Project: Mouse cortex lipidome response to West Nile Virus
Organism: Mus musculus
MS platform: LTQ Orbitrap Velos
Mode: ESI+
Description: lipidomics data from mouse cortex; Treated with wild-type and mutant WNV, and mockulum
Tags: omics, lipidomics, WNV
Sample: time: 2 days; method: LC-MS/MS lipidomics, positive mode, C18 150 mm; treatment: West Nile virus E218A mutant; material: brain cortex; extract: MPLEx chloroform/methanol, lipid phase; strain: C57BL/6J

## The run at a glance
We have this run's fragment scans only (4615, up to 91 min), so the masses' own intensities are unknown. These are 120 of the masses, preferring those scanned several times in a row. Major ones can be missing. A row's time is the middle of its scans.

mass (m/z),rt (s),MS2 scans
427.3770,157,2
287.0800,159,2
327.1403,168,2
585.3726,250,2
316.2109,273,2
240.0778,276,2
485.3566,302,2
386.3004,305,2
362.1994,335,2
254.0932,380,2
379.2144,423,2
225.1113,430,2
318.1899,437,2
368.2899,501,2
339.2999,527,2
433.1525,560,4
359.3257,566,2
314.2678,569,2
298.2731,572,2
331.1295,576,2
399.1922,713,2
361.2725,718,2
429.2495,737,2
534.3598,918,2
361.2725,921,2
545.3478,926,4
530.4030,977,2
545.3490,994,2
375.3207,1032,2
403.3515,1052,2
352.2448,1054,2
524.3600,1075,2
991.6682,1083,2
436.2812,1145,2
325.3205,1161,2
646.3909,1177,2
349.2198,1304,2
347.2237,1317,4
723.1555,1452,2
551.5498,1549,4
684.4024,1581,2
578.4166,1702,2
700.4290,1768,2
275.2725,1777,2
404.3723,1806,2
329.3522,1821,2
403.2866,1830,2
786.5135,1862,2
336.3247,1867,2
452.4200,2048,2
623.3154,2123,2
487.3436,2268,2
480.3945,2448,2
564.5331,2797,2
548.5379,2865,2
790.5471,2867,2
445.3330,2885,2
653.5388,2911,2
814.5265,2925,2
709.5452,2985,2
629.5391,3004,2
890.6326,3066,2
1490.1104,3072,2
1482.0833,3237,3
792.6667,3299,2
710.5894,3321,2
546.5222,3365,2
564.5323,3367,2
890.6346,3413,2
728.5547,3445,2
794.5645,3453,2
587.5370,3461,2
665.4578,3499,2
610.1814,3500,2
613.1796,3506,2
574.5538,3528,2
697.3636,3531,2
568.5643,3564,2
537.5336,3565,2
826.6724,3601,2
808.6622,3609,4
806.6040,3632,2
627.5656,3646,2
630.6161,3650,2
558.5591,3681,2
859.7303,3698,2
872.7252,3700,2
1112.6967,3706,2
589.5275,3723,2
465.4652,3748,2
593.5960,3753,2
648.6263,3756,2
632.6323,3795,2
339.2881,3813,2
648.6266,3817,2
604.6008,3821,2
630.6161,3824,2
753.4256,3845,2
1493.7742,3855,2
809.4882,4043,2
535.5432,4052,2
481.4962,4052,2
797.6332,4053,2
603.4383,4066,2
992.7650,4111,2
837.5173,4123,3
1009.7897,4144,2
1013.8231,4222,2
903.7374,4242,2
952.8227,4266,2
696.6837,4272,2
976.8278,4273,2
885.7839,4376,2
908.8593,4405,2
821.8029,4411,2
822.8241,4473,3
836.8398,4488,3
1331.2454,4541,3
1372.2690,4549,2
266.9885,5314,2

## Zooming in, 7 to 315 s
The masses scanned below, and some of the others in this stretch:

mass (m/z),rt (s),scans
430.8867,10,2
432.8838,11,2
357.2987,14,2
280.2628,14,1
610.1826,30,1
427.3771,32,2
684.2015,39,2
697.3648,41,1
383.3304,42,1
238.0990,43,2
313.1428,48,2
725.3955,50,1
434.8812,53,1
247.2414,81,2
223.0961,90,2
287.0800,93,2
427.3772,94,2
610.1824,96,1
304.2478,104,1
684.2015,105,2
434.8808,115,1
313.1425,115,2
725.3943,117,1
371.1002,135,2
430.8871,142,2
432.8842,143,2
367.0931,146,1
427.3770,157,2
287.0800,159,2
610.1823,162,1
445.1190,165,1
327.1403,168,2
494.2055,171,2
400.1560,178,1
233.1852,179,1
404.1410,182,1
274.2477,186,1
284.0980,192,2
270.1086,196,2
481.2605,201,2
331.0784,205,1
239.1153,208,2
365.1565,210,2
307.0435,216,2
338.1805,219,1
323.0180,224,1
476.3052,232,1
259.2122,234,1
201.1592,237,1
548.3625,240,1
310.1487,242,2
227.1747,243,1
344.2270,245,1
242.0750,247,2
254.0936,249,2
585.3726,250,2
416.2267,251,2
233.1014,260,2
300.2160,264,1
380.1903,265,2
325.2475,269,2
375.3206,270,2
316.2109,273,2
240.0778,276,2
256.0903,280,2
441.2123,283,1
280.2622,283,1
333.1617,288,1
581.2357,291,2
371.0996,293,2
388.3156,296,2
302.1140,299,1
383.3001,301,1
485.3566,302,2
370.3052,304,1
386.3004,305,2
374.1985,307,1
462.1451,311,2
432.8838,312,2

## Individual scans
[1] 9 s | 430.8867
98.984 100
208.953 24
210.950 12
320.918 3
Likely inorganic or metal-containing ion. Estimated probability 0.80.

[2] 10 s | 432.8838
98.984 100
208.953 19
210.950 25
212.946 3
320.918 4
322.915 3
Likely inorganic or metal-containing ion. Estimated probability 0.80.

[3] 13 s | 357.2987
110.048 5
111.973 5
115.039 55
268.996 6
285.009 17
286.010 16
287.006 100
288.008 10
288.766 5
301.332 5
Ion C21H41O4+, likely [M+H]+ of C21H40O4; structure open.

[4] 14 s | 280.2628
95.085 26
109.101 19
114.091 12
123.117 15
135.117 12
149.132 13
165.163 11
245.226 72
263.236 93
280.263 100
Probably FA 18:2 amide, C18H33NO, as [M+H]+. Estimated probability 0.77.
Peak assignments: 95.085: C7H11+ | 109.101: C8H13+ | 114.091: C6H12NO+ | 123.117: C9H15+ | 135.117: C10H15+ | 149.132: C11H17+ | 165.163: C12H21+ | 245.226: C18H29+ loss of H2O + NH3 | 263.236: C18H31O+ loss of NH3 | 280.263: precursor

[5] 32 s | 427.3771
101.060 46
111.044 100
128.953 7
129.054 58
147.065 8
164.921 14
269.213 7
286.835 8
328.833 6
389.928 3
Ion C26H51O4+, likely [M+H]+ of C26H50O4; structure open. Estimated probability 0.98. Likely class: Fatty Acyls.
Ranked candidates for C26H50O4 [M+H]+: bis(8-methylnonyl) hexanedioate, CC(C)CCCCCCCOC(=O)CCCCC(=O)OCCCCCCCC(C)C (0.21) | didecyl hexanedioate, CCCCCCCCCCOC(=O)CCCCC(=O)OCCCCCCCCCC (0.08) | bis(5-methyl-2-propan-2-ylhexyl) hexanedioate, CC(C)CCC(COC(=O)CCCCC(=O)OCC(CCC(C)C)C(C)C)C(C)C (0.03) | something else (0.68)
Peak assignments: 101.060: C5H9O2+ | 111.044: C6H7O2+ | 129.054: C6H9O3+ | 147.065: C6H11O4+

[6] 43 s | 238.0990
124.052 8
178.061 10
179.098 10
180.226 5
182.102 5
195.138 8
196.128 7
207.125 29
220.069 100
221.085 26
Composition C13H17ClNO+; not identified further. This scan alone may not settle the call. Much of the strong signal is not assigned to this ion.

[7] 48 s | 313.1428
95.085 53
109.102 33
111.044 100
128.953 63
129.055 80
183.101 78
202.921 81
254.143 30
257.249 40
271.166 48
Best ion formula, uncertain: C19H21O4+. This scan alone may not settle the call.

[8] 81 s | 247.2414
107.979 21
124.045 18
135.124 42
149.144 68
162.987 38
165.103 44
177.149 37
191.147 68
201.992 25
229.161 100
Composition C18H31+; not identified further. This scan alone may not settle the call. Much of the strong signal is not assigned to this ion.

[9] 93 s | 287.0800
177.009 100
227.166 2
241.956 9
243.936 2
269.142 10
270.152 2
Ranked ion formulas (unconfirmed): C10H15N4O4S+ 0.10. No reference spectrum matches.

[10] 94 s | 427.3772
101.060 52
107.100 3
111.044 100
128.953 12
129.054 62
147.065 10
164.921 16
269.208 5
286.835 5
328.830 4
Ion C26H51O4+, likely [M+H]+ of C26H50O4; structure open. Estimated probability 0.98. Likely class: Fatty Acyls.
Ranked candidates for C26H50O4 [M+H]+: bis(8-methylnonyl) hexanedioate, CC(C)CCCCCCCOC(=O)CCCCC(=O)OCCCCCCCC(C)C (0.21) | didecyl hexanedioate, CCCCCCCCCCOC(=O)CCCCC(=O)OCCCCCCCCCC (0.08) | bis(5-methyl-2-propan-2-ylhexyl) hexanedioate, CC(C)CCC(COC(=O)CCCCC(=O)OCC(CCC(C)C)C(C)C)C(C)C (0.03) | something else (0.68)
Peak assignments: 101.060: C5H9O2+ | 111.044: C6H7O2+ | 129.054: C6H9O3+ | 147.065: C6H11O4+

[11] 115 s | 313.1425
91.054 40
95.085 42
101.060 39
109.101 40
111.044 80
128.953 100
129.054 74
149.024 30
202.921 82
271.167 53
Best ion formula, uncertain: C19H21O4+. This scan alone may not settle the call. Estimated probability 0.75.
Peak assignments: 91.054: C7H7+ | 95.085: C7H11+ | 101.060: C5H9O2+ | 109.101: C8H13+ | 111.044: C6H7O2+ | 129.054: C6H9O3+ | 149.024: C8H5O3+

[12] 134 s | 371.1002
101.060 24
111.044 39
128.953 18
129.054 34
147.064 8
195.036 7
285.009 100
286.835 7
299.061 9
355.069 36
Likely siloxane background ion. Estimated probability 0.95.

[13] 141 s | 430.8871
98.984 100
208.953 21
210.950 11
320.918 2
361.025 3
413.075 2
Likely inorganic or metal-containing ion. Estimated probability 0.80.

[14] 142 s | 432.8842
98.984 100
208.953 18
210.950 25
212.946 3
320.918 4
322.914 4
Likely inorganic or metal-containing ion. Estimated probability 0.80.

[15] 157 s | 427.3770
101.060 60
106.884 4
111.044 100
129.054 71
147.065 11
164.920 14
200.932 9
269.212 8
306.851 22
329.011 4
Ion C26H51O4+, likely [M+H]+ of C26H50O4; structure open. Estimated probability 0.97. Likely class: Fatty Acyls.
Ranked candidates for C26H50O4 [M+H]+: bis(8-methylnonyl) hexanedioate, CC(C)CCCCCCCOC(=O)CCCCC(=O)OCCCCCCCC(C)C (0.21) | didecyl hexanedioate, CCCCCCCCCCOC(=O)CCCCC(=O)OCCCCCCCCCC (0.08) | bis(5-methyl-2-propan-2-ylhexyl) hexanedioate, CC(C)CCC(COC(=O)CCCCC(=O)OCC(CCC(C)C)C(C)C)C(C)C (0.03) | something else (0.68)
Peak assignments: 101.060: C5H9O2+ | 111.044: C6H7O2+ | 129.054: C6H9O3+ | 147.065: C6H11O4+ | 269.212: C16H29O3+

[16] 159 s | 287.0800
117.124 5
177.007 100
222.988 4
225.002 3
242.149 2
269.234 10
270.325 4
Ranked ion formulas (unconfirmed): C9H21O6P2+ 0.14. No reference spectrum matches.

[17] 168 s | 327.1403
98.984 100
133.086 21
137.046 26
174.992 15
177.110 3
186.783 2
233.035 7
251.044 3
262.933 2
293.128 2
Small ions: 137.046 C5H5N4O+, 133.086 C6H13O3+. Often a marker: 133.086 (polyethylene glycol unit); isomers are possible. Formula: undetermined. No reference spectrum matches.

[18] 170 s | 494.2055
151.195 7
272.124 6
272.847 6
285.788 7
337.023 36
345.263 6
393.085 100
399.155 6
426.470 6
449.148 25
Neutral losses: C2H7N to 449.148. Ranked ion formulas (unconfirmed): C21H38NO8P2+ 0.18. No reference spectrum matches.

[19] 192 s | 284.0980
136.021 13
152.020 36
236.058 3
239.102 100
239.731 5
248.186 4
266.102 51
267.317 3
Ion C10H14N5O5+, likely [M+H]+ of C10H13N5O5; structure open. This scan alone may not settle the call. Estimated probability 0.91.
Peak assignments: 239.102: C9H13N5O3+•

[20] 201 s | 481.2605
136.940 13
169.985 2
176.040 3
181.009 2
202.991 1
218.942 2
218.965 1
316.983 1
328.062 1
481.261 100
Best ion formula, uncertain: C20H42NaO11+. This ion alone may not settle the call.

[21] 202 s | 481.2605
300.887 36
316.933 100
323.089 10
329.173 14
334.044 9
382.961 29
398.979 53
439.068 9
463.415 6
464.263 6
Best ion formula, uncertain: C20H42NaO11+. This ion alone may not settle the call.

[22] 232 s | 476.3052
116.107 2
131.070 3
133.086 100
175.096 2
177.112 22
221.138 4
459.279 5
Likely decaethylene glycol, OCCOCCOCCOCCOCCOCCOCCOCCOCCOCCO (C20H42O11, [M+NH4]+). Estimated probability 0.86. Likely class: Organooxygen compounds.
Ranked candidates for C20H42O11 [M+NH4]+: decaethylene glycol, OCCOCCOCCOCCOCCOCCOCCOCCOCCOCCO (0.86) | something else (0.14)
Peak assignments: 133.086: C6H13O3+ from *CCOCCOCCO | 177.112: C8H17O4+ from *CCOCCOCCOCCO | 459.279: C20H43O11+ loss of NH3

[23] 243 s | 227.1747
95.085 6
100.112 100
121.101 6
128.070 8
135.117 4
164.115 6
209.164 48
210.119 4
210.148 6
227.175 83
Composition C12H23N2O2+; not identified further. Estimated probability 0.99.
Peak assignments: 95.085: C7H11+ | 100.112: C6H14N+ | 121.101: C9H13+ | 128.070: C6H10NO2+ loss of C6H13N | 135.117: C10H15+ loss of C2H8N2O2 | 209.164: C12H21N2O+ loss of H2O | 210.148: C12H20NO2+ loss of NH3 | 227.175: precursor

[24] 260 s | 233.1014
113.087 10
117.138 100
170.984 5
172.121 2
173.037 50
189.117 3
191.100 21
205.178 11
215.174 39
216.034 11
Composition C10H17O6+; not identified further. This scan alone may not settle the call. Much of the strong signal is not assigned to this ion.

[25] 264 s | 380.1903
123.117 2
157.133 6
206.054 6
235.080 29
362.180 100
Neutral losses: H2O to 362.180. Small ions: 157.133 C8H17N2O+. Formula: undetermined. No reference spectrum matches.

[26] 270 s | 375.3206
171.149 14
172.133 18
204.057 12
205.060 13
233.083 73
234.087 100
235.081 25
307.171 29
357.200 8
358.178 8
Small ions: 172.133 C9H18NO2+. Formula: undetermined. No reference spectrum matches.

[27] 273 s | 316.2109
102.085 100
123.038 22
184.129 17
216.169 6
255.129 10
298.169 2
Best ion formula, uncertain: C16H30NO5+. Much of the strong signal is not assigned to this ion.

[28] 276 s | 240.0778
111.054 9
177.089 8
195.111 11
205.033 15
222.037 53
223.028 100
Composition C12H15ClNO2+; not identified further. This scan alone may not settle the call. Much of the strong signal is not assigned to this ion.

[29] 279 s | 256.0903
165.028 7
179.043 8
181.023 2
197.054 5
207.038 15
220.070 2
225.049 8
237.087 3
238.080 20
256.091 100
Neutral losses: H2O to 238.080, CH5N to 225.049, 2 H2O to 220.070, C3H9NO2 to 165.028. Formula: undetermined. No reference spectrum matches.

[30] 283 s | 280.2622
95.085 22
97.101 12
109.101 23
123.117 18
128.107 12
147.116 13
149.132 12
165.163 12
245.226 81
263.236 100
Probably FA 18:2 amide, C18H33NO, as [M+H]+. Estimated probability 0.83.
Peak assignments: 95.085: C7H11+ | 97.101: C7H13+ | 109.101: C8H13+ | 123.117: C9H15+ | 128.107: C7H14NO+ | 147.116: C11H15+ | 149.132: C11H17+ | 165.163: C12H21+ | 245.226: C18H29+ loss of H2O + NH3 | 263.236: C18H31O+ loss of NH3

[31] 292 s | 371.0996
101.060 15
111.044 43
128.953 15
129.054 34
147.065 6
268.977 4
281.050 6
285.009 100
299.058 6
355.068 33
Small ions: 111.044 C6H7O2+, 101.060 C5H9O2+. Formula: undetermined. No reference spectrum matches.

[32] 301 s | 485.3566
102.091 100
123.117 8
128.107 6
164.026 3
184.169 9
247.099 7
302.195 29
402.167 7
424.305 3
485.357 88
Likely CC1(C)CC(OC(=O)CCC(=O)OC2CC(C)(C)N(CCO)C(C)(C)C2)CC(C)(C)N1CCO (C26H48N2O6, [M+H]+). Estimated probability 0.71. Likely class: Piperidines.
Ranked candidates for C26H48N2O6 [M+H]+: CC1(C)CC(OC(=O)CCC(=O)OC2CC(C)(C)N(CCO)C(C)(C)C2)CC(C)(C)N1CCO (0.71) | CCON1C(C)(C)CC(OC(=O)CCC(=O)OC2CC(C)(C)N(OCC)C(C)(C)C2)CC1(C)C (0.04) | something else (0.25)
Peak assignments: 102.091: C5H12NO+ | 123.117: C9H15+ | 128.107: C7H14NO+ | 184.169: C11H22NO+ from *C1CC(C)(C)N(CCO)C(C)(C)C1 | 302.195: C15H28NO5+ from *OC(=O)CCC(=O)OC1CC(C)(C)N(CCO)C(C)(C)C1 | 485.357: precursor

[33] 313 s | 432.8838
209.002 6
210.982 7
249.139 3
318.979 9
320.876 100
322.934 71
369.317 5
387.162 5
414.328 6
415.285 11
Likely inorganic or metal-containing ion. Estimated probability 0.80.

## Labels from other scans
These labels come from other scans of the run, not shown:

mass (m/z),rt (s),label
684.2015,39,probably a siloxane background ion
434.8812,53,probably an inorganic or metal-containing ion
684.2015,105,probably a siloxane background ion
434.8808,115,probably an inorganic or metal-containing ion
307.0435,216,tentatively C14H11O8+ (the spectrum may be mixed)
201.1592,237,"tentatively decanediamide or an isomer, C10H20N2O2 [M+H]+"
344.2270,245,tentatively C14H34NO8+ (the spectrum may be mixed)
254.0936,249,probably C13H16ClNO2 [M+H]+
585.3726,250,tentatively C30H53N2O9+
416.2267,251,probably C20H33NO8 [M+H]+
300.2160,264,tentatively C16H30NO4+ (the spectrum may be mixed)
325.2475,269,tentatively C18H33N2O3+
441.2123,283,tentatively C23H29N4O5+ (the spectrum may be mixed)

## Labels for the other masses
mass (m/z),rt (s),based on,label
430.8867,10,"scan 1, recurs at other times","probably an inorganic or metal-containing ion (perhaps background, or a peak's tail)"
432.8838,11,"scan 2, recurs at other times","probably an inorganic or metal-containing ion (perhaps background, or a peak's tail)"
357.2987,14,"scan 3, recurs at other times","probably C21H40O4 [M+H]+ (perhaps background, or a peak's tail)"
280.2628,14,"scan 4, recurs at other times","likely FA 18:2 amide, C18H33NO [M+H]+ (perhaps background, or a peak's tail)"
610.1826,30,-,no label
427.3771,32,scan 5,probably C26H50O4 [M+H]+
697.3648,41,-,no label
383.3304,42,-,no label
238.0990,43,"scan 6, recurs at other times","probably C13H17ClNO+ (the spectrum may be mixed) (perhaps background, or a peak's tail)"
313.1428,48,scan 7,tentatively C19H21O4+
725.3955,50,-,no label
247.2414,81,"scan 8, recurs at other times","probably C18H31+ (the spectrum may be mixed) (perhaps background, or a peak's tail)"
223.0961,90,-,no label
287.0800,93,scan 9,no label
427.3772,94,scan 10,probably C26H50O4 [M+H]+
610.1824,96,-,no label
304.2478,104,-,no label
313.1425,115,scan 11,tentatively C19H21O4+
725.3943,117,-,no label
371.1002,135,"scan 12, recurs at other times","probably a siloxane background ion (perhaps background, or a peak's tail)"
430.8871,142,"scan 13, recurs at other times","probably an inorganic or metal-containing ion (perhaps background, or a peak's tail)"
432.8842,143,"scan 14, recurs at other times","probably an inorganic or metal-containing ion (perhaps background, or a peak's tail)"
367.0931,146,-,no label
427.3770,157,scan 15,probably C26H50O4 [M+H]+
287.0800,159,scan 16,no label
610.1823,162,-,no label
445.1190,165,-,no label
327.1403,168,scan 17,no label
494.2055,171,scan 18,no label
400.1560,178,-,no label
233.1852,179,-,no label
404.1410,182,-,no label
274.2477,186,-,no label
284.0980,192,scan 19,probably C10H13N5O5 [M+H]+
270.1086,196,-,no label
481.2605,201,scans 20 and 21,tentatively C20H42NaO11+
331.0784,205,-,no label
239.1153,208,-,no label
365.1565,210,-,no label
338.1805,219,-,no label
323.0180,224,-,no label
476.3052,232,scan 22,"likely decaethylene glycol, C20H42O11 [M+NH4]+, usually a lab contaminant"
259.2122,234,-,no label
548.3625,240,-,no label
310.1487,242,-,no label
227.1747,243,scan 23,C12H23N2O2+
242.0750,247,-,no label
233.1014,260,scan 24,probably C10H17O6+ (the spectrum may be mixed)
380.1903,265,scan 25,no label
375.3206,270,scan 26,no label
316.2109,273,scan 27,tentatively C16H30NO5+ (the spectrum may be mixed)
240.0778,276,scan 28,probably C12H15ClNO2+ (the spectrum may be mixed)
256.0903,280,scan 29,no label
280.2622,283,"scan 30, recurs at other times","likely FA 18:2 amide, C18H33NO [M+H]+ (perhaps background, or a peak's tail)"
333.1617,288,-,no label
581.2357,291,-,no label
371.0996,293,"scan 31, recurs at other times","no label (perhaps background, or a peak's tail)"
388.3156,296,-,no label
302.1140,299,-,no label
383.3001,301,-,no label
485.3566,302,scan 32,"likely CC1(C)CC(OC(=O)CCC(=O)OC2CC(C)(C)N(CCO)C(C)(C)C2)CC(C)(C)N1CCO, C26H48N2O6 [M+H]+, usually a lab contaminant"
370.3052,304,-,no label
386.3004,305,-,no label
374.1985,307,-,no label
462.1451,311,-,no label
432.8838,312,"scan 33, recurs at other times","probably an inorganic or metal-containing ion (perhaps background, or a peak's tail)"